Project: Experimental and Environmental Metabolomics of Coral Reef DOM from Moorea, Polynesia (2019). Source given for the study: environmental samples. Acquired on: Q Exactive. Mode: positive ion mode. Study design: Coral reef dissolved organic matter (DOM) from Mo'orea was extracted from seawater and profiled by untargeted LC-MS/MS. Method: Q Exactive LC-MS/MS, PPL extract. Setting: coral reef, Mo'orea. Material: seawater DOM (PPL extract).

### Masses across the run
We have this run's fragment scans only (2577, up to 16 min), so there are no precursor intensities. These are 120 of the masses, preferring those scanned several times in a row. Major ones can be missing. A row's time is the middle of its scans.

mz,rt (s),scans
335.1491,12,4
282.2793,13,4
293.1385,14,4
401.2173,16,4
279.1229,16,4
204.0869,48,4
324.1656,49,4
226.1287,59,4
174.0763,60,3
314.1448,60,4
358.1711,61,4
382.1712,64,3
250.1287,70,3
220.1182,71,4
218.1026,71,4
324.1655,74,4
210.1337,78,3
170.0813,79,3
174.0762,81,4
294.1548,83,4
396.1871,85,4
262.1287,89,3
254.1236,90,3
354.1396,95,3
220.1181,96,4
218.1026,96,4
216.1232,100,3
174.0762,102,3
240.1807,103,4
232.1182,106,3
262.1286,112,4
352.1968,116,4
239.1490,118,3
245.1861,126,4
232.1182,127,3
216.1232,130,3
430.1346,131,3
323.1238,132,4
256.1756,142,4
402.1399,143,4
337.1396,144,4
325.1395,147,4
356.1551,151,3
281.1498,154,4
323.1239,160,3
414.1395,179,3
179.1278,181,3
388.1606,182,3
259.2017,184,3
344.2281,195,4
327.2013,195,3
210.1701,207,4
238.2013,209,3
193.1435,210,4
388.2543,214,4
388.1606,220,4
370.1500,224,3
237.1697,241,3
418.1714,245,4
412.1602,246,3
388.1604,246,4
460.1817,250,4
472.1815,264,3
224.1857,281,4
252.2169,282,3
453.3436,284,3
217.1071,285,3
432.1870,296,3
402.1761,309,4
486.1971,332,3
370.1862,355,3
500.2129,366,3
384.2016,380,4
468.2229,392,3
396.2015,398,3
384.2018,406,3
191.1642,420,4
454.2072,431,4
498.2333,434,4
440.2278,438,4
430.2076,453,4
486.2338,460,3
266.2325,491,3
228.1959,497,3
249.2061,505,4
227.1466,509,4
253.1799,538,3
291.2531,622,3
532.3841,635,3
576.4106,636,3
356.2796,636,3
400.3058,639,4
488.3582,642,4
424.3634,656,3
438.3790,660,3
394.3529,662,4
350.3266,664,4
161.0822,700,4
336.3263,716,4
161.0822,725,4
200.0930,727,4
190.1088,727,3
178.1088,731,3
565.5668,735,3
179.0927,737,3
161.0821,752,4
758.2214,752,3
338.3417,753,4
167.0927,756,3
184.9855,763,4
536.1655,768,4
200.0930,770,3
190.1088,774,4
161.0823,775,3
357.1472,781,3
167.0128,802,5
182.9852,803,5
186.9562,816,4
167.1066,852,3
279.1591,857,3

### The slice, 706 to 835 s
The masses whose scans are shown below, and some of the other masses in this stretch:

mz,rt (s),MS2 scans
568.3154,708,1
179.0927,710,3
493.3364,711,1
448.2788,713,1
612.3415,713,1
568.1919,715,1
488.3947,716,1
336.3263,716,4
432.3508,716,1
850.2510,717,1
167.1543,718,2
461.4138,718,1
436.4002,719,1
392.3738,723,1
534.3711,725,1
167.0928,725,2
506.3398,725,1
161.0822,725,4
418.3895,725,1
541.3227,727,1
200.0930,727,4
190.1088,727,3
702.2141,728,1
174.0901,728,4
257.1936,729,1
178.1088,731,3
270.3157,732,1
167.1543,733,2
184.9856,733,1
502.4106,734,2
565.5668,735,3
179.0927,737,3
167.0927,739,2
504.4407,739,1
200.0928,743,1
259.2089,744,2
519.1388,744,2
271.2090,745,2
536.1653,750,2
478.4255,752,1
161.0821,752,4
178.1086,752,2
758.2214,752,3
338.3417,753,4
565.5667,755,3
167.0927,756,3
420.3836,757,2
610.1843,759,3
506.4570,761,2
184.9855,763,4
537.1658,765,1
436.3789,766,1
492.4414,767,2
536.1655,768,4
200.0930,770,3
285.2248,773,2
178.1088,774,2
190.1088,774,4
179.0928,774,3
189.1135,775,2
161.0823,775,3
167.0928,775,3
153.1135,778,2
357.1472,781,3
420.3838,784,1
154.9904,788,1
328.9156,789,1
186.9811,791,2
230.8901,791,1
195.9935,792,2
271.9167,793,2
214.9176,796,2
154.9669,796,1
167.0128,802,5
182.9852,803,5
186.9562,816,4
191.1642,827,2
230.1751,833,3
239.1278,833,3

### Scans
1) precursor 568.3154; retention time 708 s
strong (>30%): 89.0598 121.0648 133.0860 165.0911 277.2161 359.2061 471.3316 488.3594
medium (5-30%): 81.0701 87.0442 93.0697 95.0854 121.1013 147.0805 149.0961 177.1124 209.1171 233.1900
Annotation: Composition C26H50NO10S+; not identified further. Likely class: Benzene and substituted derivatives.
Peak formulas, by exact mass:
  488.3594 = C26H50NO7+
  471.3316 = C26H47O7+
  359.2061 = C18H31O7+
  277.2161 = C18H29O2+
  233.1900 = C16H25O+
  209.1171 = C12H17O3+
  177.1124 = C8H17O4+
  165.0911 = C10H13O2+
  149.0961 = C10H13O+
  147.0805 = C10H11O+
  133.0860 = C6H13O3+
  121.1013 = C9H13+
  121.0648 = C8H9O+
  95.0854 = C7H11+
  93.0697 = C7H9+
  89.0598 = C4H9O2+
  87.0442 = C4H7O2+
  81.0701 = C6H9+

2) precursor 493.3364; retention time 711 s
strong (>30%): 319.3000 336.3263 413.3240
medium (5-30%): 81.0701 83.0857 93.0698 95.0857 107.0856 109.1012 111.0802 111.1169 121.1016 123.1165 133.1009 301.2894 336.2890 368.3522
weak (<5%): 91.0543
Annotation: By mass alone: 133.1009 C10H13+, 123.1165 C9H15+, 121.1016 C9H13+, 111.1169 C8H15+, 111.0802 C7H11O+, 109.1012 C8H13+, 107.0856 C8H11+, 95.0857 C7H11+, 93.0698 C7H9+, 83.0857 C6H11+, 81.0701 C6H9+.

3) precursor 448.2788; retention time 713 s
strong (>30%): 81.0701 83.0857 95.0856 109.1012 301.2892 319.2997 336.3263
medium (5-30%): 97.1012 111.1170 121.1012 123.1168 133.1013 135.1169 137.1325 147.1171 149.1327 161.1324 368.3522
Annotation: By mass alone: 161.1324 C12H17+, 149.1327 C11H17+, 147.1171 C11H15+, 137.1325 C10H17+, 135.1169 C10H15+, 133.1013 C10H13+, 123.1168 C9H15+, 121.1012 C9H13+, 111.1170 C8H15+, 109.1012 C8H13+, 97.1012 C7H13+, 95.0856 C7H11+, 83.0857 C6H11+, 81.0701 C6H9+.

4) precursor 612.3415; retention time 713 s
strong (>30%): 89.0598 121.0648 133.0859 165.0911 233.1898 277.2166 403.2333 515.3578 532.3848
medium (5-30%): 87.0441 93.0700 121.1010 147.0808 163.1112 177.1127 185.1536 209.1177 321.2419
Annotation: Composition C28H54NO11S+; not identified further. Likely class: Benzene and substituted derivatives.
Peak formulas, by exact mass:
  532.3848 = C28H54NO8+
  515.3578 = C28H51O8+
  403.2333 = C20H35O8+
  321.2419 = C20H33O3+
  277.2166 = C18H29O2+
  233.1898 = C16H25O+
  209.1177 = C12H17O3+
  185.1536 = C11H21O2+
  177.1127 = C8H17O4+
  165.0911 = C10H13O2+
  163.1112 = C11H15O+
  147.0808 = C10H11O+
  133.0859 = C6H13O3+
  121.1010 = C9H13+
  121.0648 = C8H9O+
  93.0700 = C7H9+
  89.0598 = C4H9O2+
  87.0441 = C4H7O2+

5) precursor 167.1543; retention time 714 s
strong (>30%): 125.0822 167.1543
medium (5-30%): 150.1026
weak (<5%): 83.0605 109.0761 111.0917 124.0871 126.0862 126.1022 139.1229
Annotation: No annotation.

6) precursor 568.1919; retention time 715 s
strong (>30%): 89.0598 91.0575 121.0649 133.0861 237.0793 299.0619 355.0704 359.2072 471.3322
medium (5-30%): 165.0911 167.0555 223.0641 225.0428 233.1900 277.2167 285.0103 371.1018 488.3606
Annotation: Likely siloxane background ion. A better scan would help confirm this.

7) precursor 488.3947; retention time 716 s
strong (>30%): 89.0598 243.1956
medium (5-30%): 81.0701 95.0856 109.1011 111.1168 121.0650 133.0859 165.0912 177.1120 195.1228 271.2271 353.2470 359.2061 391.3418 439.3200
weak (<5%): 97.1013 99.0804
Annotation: Ion C27H54NO6+, likely [M+NH4]+ of C27H50O6; structure open. A better scan would help confirm this.
Peak formulas, by exact mass:
  391.3418 = C22H47O5+
  271.2271 = C16H31O3+
  243.1956 = C14H27O3+
  195.1228 = C8H19O5+
  165.0912 = C10H13O2+
  121.0650 = C8H9O+
  111.1168 = C8H15+
  109.1011 = C8H13+
  99.0804 = C6H11O+
  95.0856 = C7H11+
  81.0701 = C6H9+

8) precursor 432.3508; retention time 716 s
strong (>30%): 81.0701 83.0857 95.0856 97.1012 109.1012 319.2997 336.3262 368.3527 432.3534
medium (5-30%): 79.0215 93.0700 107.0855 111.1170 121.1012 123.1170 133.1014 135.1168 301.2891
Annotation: Best ion formula, uncertain: C24H50NO3S+.
Peak formulas, by exact mass:
  432.3534 = C24H50NO3S+ (precursor)
  368.3527 = C23H46NO2+
  336.3262 = C22H42NO+
  319.2997 = C22H39O+
  301.2891 = C22H37+
  135.1168 = C10H15+
  133.1014 = C10H13+
  123.1170 = C9H15+
  121.1012 = C9H13+
  111.1170 = C8H15+
  109.1012 = C8H13+
  107.0855 = C8H11+
  97.1012 = C7H13+
  95.0856 = C7H11+
  93.0700 = C7H9+
  83.0857 = C6H11+
  81.0701 = C6H9+
  79.0215 = C2H7OS+

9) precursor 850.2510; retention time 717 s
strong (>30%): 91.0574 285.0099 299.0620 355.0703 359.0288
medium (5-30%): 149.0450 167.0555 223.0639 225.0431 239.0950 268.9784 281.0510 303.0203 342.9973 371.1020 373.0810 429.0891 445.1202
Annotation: Likely siloxane background ion.

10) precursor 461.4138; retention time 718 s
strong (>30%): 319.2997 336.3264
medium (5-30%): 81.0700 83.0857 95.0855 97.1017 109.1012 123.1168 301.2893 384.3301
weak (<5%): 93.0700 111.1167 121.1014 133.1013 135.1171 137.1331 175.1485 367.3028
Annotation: By mass alone: 123.1168 C9H15+, 109.1012 C8H13+, 97.1017 C7H13+, 95.0855 C7H11+, 83.0857 C6H11+, 81.0700 C6H9+.

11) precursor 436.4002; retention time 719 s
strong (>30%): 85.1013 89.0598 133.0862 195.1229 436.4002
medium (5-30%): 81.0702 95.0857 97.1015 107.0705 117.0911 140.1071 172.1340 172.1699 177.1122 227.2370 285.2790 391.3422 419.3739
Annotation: Tentatively 2-[2-[2-(2-hexadecoxyethoxy)ethoxy]ethoxy]ethanol, CCCCCCCCCCCCCCCCOCCOCCOCCOCCO or a related isomer (C24H50O5, [M+NH4]+). Likely class: Organooxygen compounds.
Peak formulas, by exact mass:
  436.4002 = C24H54NO5+ (precursor)
  419.3739 = C24H51O5+
  391.3422 = C22H47O5+
  227.2370 = C15H31O+
  195.1229 = C8H19O5+
  172.1699 = C10H22NO+
  172.1340 = C9H18NO2+
  117.0911 = C6H13O2+
  107.0705 = C4H11O3+
  97.1015 = C7H13+
  95.0857 = C7H11+
  85.1013 = C6H13+
  81.0702 = C6H9+

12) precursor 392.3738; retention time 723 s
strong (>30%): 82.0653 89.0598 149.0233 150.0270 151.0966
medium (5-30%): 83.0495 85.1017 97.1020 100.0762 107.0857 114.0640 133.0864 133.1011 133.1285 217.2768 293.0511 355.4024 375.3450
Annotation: Best ion formula, uncertain: C22H50NO4+.
Peak formulas, by exact mass:
  151.0966 = C6H15O4+
  133.1011 = C10H13+
  107.0857 = C8H11+
  97.1020 = C7H13+
  85.1017 = C6H13+
  83.0495 = C5H7O+

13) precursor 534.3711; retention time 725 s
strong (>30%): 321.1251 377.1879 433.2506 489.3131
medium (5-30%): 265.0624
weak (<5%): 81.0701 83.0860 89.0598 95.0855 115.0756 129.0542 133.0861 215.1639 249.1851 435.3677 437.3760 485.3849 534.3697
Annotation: Formula candidates: C31H53NO4P+, score 0.71. The first would be C31H52NO4P as [M+H]+. If C31H53NO4P+: fragment formulas: 489.3131 C29H46O4P+, 433.2506 C25H38O4P+, 377.1879 C21H30O4P+, 321.1251 C17H22O4P+, 265.0624 C13H14O4P+. Mass differences fit C2H7N to 489.3131.

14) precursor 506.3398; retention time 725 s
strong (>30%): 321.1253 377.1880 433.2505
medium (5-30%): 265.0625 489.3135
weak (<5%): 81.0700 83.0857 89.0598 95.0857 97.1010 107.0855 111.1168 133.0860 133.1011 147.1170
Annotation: [M+NH4]+ of C29H45O4P; best candidate, uncertain: bis(2,4-ditert-butylphenyl) methyl phosphate, COP(=O)(Oc1ccc(C(C)(C)C)cc1C(C)(C)C)Oc1ccc(C(C)(C)C)cc1C(C)(C)C.
Candidates for C29H45O4P [M+NH4]+, with the chance of each:
  bis(2,4-ditert-butylphenyl) methyl phosphate, COP(=O)(Oc1ccc(C(C)(C)C)cc1C(C)(C)C)Oc1ccc(C(C)(C)C)cc1C(C)(C)C: 0.64
  other: 0.36
Peak formulas, by exact mass:
  489.3135 = C29H46O4P+
  433.2505 = C25H38O4P+
  377.1880 = C21H30O4P+
  321.1253 = C17H22O4P+
  265.0625 = C13H14O4P+

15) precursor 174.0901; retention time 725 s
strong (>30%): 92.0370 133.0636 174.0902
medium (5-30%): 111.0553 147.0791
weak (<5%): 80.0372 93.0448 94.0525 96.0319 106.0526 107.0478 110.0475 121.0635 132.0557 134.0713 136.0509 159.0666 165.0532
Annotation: Mass differences fit HCN to 147.0791. By mass alone: 134.0713 C7H8N3+, 132.0557 C7H6N3+.

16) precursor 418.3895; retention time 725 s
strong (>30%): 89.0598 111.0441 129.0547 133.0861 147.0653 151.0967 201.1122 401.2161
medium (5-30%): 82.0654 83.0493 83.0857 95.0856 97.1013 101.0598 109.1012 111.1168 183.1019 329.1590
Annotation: Ion C24H52NO4+, likely [M+NH4]+ of C24H48O4; structure open. Likely class: Organooxygen compounds.
Peak formulas, by exact mass:
  151.0967 = C6H15O4+
  147.0653 = C6H11O4+
  129.0547 = C6H9O3+
  111.1168 = C8H15+
  111.0441 = C6H7O2+
  109.1012 = C8H13+
  101.0598 = C5H9O2+
  97.1013 = C7H13+
  95.0856 = C7H11+
  83.0857 = C6H11+
  83.0493 = C5H7O+

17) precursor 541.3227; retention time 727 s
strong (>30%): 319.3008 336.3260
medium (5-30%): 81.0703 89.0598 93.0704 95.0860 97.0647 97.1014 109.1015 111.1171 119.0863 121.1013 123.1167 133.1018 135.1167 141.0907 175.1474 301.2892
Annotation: By mass alone: 141.0907 C8H13O2+, 135.1167 C10H15+, 123.1167 C9H15+, 121.1013 C9H13+, 111.1171 C8H15+, 109.1015 C8H13+, 97.1014 C7H13+, 97.0647 C6H9O+, 95.0860 C7H11+, 89.0598 C4H9O2+, 81.0703 C6H9+.

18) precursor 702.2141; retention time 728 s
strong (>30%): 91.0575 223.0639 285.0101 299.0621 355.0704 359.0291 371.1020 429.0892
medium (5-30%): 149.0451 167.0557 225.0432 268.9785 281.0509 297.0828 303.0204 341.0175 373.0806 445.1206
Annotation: Likely siloxane background ion.

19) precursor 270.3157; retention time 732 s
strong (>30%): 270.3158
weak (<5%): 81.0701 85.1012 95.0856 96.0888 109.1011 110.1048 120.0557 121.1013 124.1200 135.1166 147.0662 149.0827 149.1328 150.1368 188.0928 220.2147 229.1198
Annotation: Best ion formula, uncertain: C18H40N+. A better scan would help confirm this.

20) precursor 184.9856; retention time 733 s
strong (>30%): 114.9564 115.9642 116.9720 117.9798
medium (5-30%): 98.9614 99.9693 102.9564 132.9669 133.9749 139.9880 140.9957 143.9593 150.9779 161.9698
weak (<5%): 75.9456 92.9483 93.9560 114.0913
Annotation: Likely inorganic or metal-containing ion.

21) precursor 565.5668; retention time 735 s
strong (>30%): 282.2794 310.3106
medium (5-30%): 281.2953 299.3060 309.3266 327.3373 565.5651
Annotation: [M+H]+ of C36H72N2O2; probably N-[2-(hexadecanoylamino)ethyl]octadecanamide, CCCCCCCCCCCCCCCCCC(=O)NCCNC(=O)CCCCCCCCCCCCCCC or a near isomer. Likely class: Fatty Acyls.
Peak formulas, by exact mass:
  565.5651 = C36H73N2O2+ (precursor)
  327.3373 = C20H43N2O+
  310.3106 = C20H40NO+
  309.3266 = C20H41N2+
  299.3060 = C18H39N2O+
  282.2794 = C18H36NO+
  281.2953 = C18H37N2+

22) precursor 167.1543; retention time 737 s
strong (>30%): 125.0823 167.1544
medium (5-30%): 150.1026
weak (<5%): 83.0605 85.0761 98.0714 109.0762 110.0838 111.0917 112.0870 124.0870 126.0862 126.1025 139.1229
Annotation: No confident match or formula.

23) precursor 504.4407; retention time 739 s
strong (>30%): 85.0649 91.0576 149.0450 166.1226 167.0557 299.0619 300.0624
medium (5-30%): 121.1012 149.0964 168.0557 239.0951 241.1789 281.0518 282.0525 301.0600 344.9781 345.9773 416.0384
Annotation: By mass alone: 168.0557 C10H6N3+, 166.1226 C10H16NO+, 149.0964 C10H13O+, 149.0450 C5H9O5+, 121.1012 C9H13+, 85.0649 C5H9O+.

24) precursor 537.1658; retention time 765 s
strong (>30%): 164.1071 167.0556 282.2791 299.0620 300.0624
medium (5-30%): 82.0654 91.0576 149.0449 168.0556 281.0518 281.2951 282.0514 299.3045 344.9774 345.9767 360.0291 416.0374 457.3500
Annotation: By mass alone: 168.0556 C10H6N3+, 164.1071 C10H14NO+, 149.0449 C5H9O5+, 82.0654 C5H8N+.

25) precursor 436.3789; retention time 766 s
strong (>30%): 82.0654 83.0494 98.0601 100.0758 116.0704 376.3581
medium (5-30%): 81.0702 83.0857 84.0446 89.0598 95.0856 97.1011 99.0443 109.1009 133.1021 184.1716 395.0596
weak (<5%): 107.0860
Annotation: Formula candidates: C27H50NO3+, score 0.90. The first would be C27H49NO3 as [M+H]+. If C27H50NO3+: assigned ions: 376.3581 C25H46NO+, 133.1021 C10H13+, 116.0704 C5H10NO2+, 109.1009 C8H13+, 107.0860 C8H11+, 100.0758 C5H10NO+, 99.0443 C5H7O2+, 98.0601 C5H8NO+, 97.1011 C7H13+, 95.0856 C7H11+, 84.0446 C4H6NO+, 83.0857 C6H11+, 83.0494 C5H7O+, 82.0654 C5H8N+, 81.0702 C6H9+. Mass differences fit C2H4O2 to 376.3581.

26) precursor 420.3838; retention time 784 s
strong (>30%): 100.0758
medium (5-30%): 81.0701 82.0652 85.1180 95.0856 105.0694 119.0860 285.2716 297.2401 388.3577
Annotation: Best ion formula, uncertain: C27H50NO2+.
Peak formulas, by exact mass:
  388.3577 = C26H46NO+
  119.0860 = C9H11+
  105.0694 = C8H9+
  100.0758 = C5H10NO+
  95.0856 = C7H11+
  82.0652 = C5H8N+
  81.0701 = C6H9+

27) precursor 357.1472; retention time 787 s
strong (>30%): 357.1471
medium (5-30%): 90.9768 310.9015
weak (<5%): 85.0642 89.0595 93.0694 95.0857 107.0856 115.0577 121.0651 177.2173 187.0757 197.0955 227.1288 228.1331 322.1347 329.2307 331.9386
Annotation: By mass alone: 121.0651 C8H9O+, 107.0856 C8H11+, 95.0857 C7H11+, 89.0595 C4H9O2+. Commonly read as 89.0595 (polyethylene glycol unit), though other structures fit.

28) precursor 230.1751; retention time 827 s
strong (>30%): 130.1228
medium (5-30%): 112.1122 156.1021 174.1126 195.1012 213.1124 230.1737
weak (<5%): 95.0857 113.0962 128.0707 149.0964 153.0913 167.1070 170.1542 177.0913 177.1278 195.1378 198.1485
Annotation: [M+H]+ of C12H23NO3; best candidate, uncertain: Icaridin, CCC(C)OC(=O)N1CCCCC1CCO. Likely class: Piperidines.
Candidates for C12H23NO3 [M+H]+, with the chance of each:
  Icaridin, CCC(C)OC(=O)N1CCCCC1CCO: 0.70
  other: 0.30
Peak formulas, by exact mass:
  230.1737 = C12H24NO3+ (precursor)
  174.1126 = C8H16NO3+
  156.1021 = C8H14NO2+
  130.1228 = C7H16NO+
  112.1122 = C7H14N+

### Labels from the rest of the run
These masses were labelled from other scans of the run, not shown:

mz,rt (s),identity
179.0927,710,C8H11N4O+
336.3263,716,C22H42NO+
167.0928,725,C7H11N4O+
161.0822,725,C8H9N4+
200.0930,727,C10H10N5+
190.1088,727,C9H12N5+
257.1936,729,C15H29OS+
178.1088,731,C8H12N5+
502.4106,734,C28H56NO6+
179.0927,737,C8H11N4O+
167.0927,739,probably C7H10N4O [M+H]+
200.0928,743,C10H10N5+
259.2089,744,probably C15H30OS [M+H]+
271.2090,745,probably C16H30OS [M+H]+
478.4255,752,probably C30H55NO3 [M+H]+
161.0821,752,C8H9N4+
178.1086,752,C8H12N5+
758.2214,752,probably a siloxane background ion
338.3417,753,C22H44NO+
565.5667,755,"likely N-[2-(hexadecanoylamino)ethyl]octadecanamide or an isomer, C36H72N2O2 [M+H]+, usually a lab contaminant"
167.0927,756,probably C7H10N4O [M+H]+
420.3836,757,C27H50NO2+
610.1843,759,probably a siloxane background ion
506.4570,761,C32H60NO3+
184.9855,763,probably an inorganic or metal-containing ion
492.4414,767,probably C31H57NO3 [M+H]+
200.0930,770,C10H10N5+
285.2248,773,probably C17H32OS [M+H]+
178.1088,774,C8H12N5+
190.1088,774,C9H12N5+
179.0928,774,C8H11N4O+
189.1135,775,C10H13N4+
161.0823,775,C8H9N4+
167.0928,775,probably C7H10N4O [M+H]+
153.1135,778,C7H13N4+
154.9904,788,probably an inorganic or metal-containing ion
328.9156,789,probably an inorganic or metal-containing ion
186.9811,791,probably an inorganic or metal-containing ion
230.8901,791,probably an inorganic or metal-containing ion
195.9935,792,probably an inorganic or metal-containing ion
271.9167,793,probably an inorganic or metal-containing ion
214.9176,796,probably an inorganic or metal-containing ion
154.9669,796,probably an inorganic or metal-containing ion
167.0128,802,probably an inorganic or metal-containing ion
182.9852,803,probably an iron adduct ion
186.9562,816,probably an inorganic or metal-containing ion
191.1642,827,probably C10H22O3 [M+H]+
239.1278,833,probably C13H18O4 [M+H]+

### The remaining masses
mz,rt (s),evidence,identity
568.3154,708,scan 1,C26H50NO10S+
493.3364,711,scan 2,unlabelled
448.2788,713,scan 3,unlabelled
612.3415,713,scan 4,C28H54NO11S+
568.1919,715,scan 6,probably a siloxane background ion
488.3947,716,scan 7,probably C27H50O6 [M+NH4]+
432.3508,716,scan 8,tentatively C24H50NO3S+
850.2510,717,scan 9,probably a siloxane background ion
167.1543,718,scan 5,unlabelled
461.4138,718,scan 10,unlabelled
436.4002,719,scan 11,"tentatively 2-[2-[2-(2-hexadecoxyethoxy)ethoxy]ethoxy]ethanol or an isomer, C24H50O5 [M+NH4]+, usually a lab contaminant"
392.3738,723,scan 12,tentatively C22H50NO4+
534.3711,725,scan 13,unlabelled
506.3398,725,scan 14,"tentatively bis(2,4-ditert-butylphenyl) methyl phosphate, C29H45O4P [M+NH4]+, usually a lab contaminant"
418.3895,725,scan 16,probably C24H48O4 [M+NH4]+
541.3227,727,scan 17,unlabelled
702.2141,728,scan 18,probably a siloxane background ion
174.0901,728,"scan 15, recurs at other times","unlabelled (perhaps background, or a peak's tail)"
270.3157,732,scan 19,tentatively C18H40N+
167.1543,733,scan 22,unlabelled
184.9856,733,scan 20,probably an inorganic or metal-containing ion
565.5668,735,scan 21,"likely N-[2-(hexadecanoylamino)ethyl]octadecanamide or an isomer, C36H72N2O2 [M+H]+, usually a lab contaminant"
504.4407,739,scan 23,unlabelled
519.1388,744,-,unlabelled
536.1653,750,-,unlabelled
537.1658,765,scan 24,unlabelled
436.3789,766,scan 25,unlabelled
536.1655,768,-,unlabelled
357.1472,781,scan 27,unlabelled
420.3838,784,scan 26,tentatively C27H50NO2+
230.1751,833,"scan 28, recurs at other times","tentatively Icaridin, C12H23NO3 [M+H]+ (perhaps background, or a peak's tail)"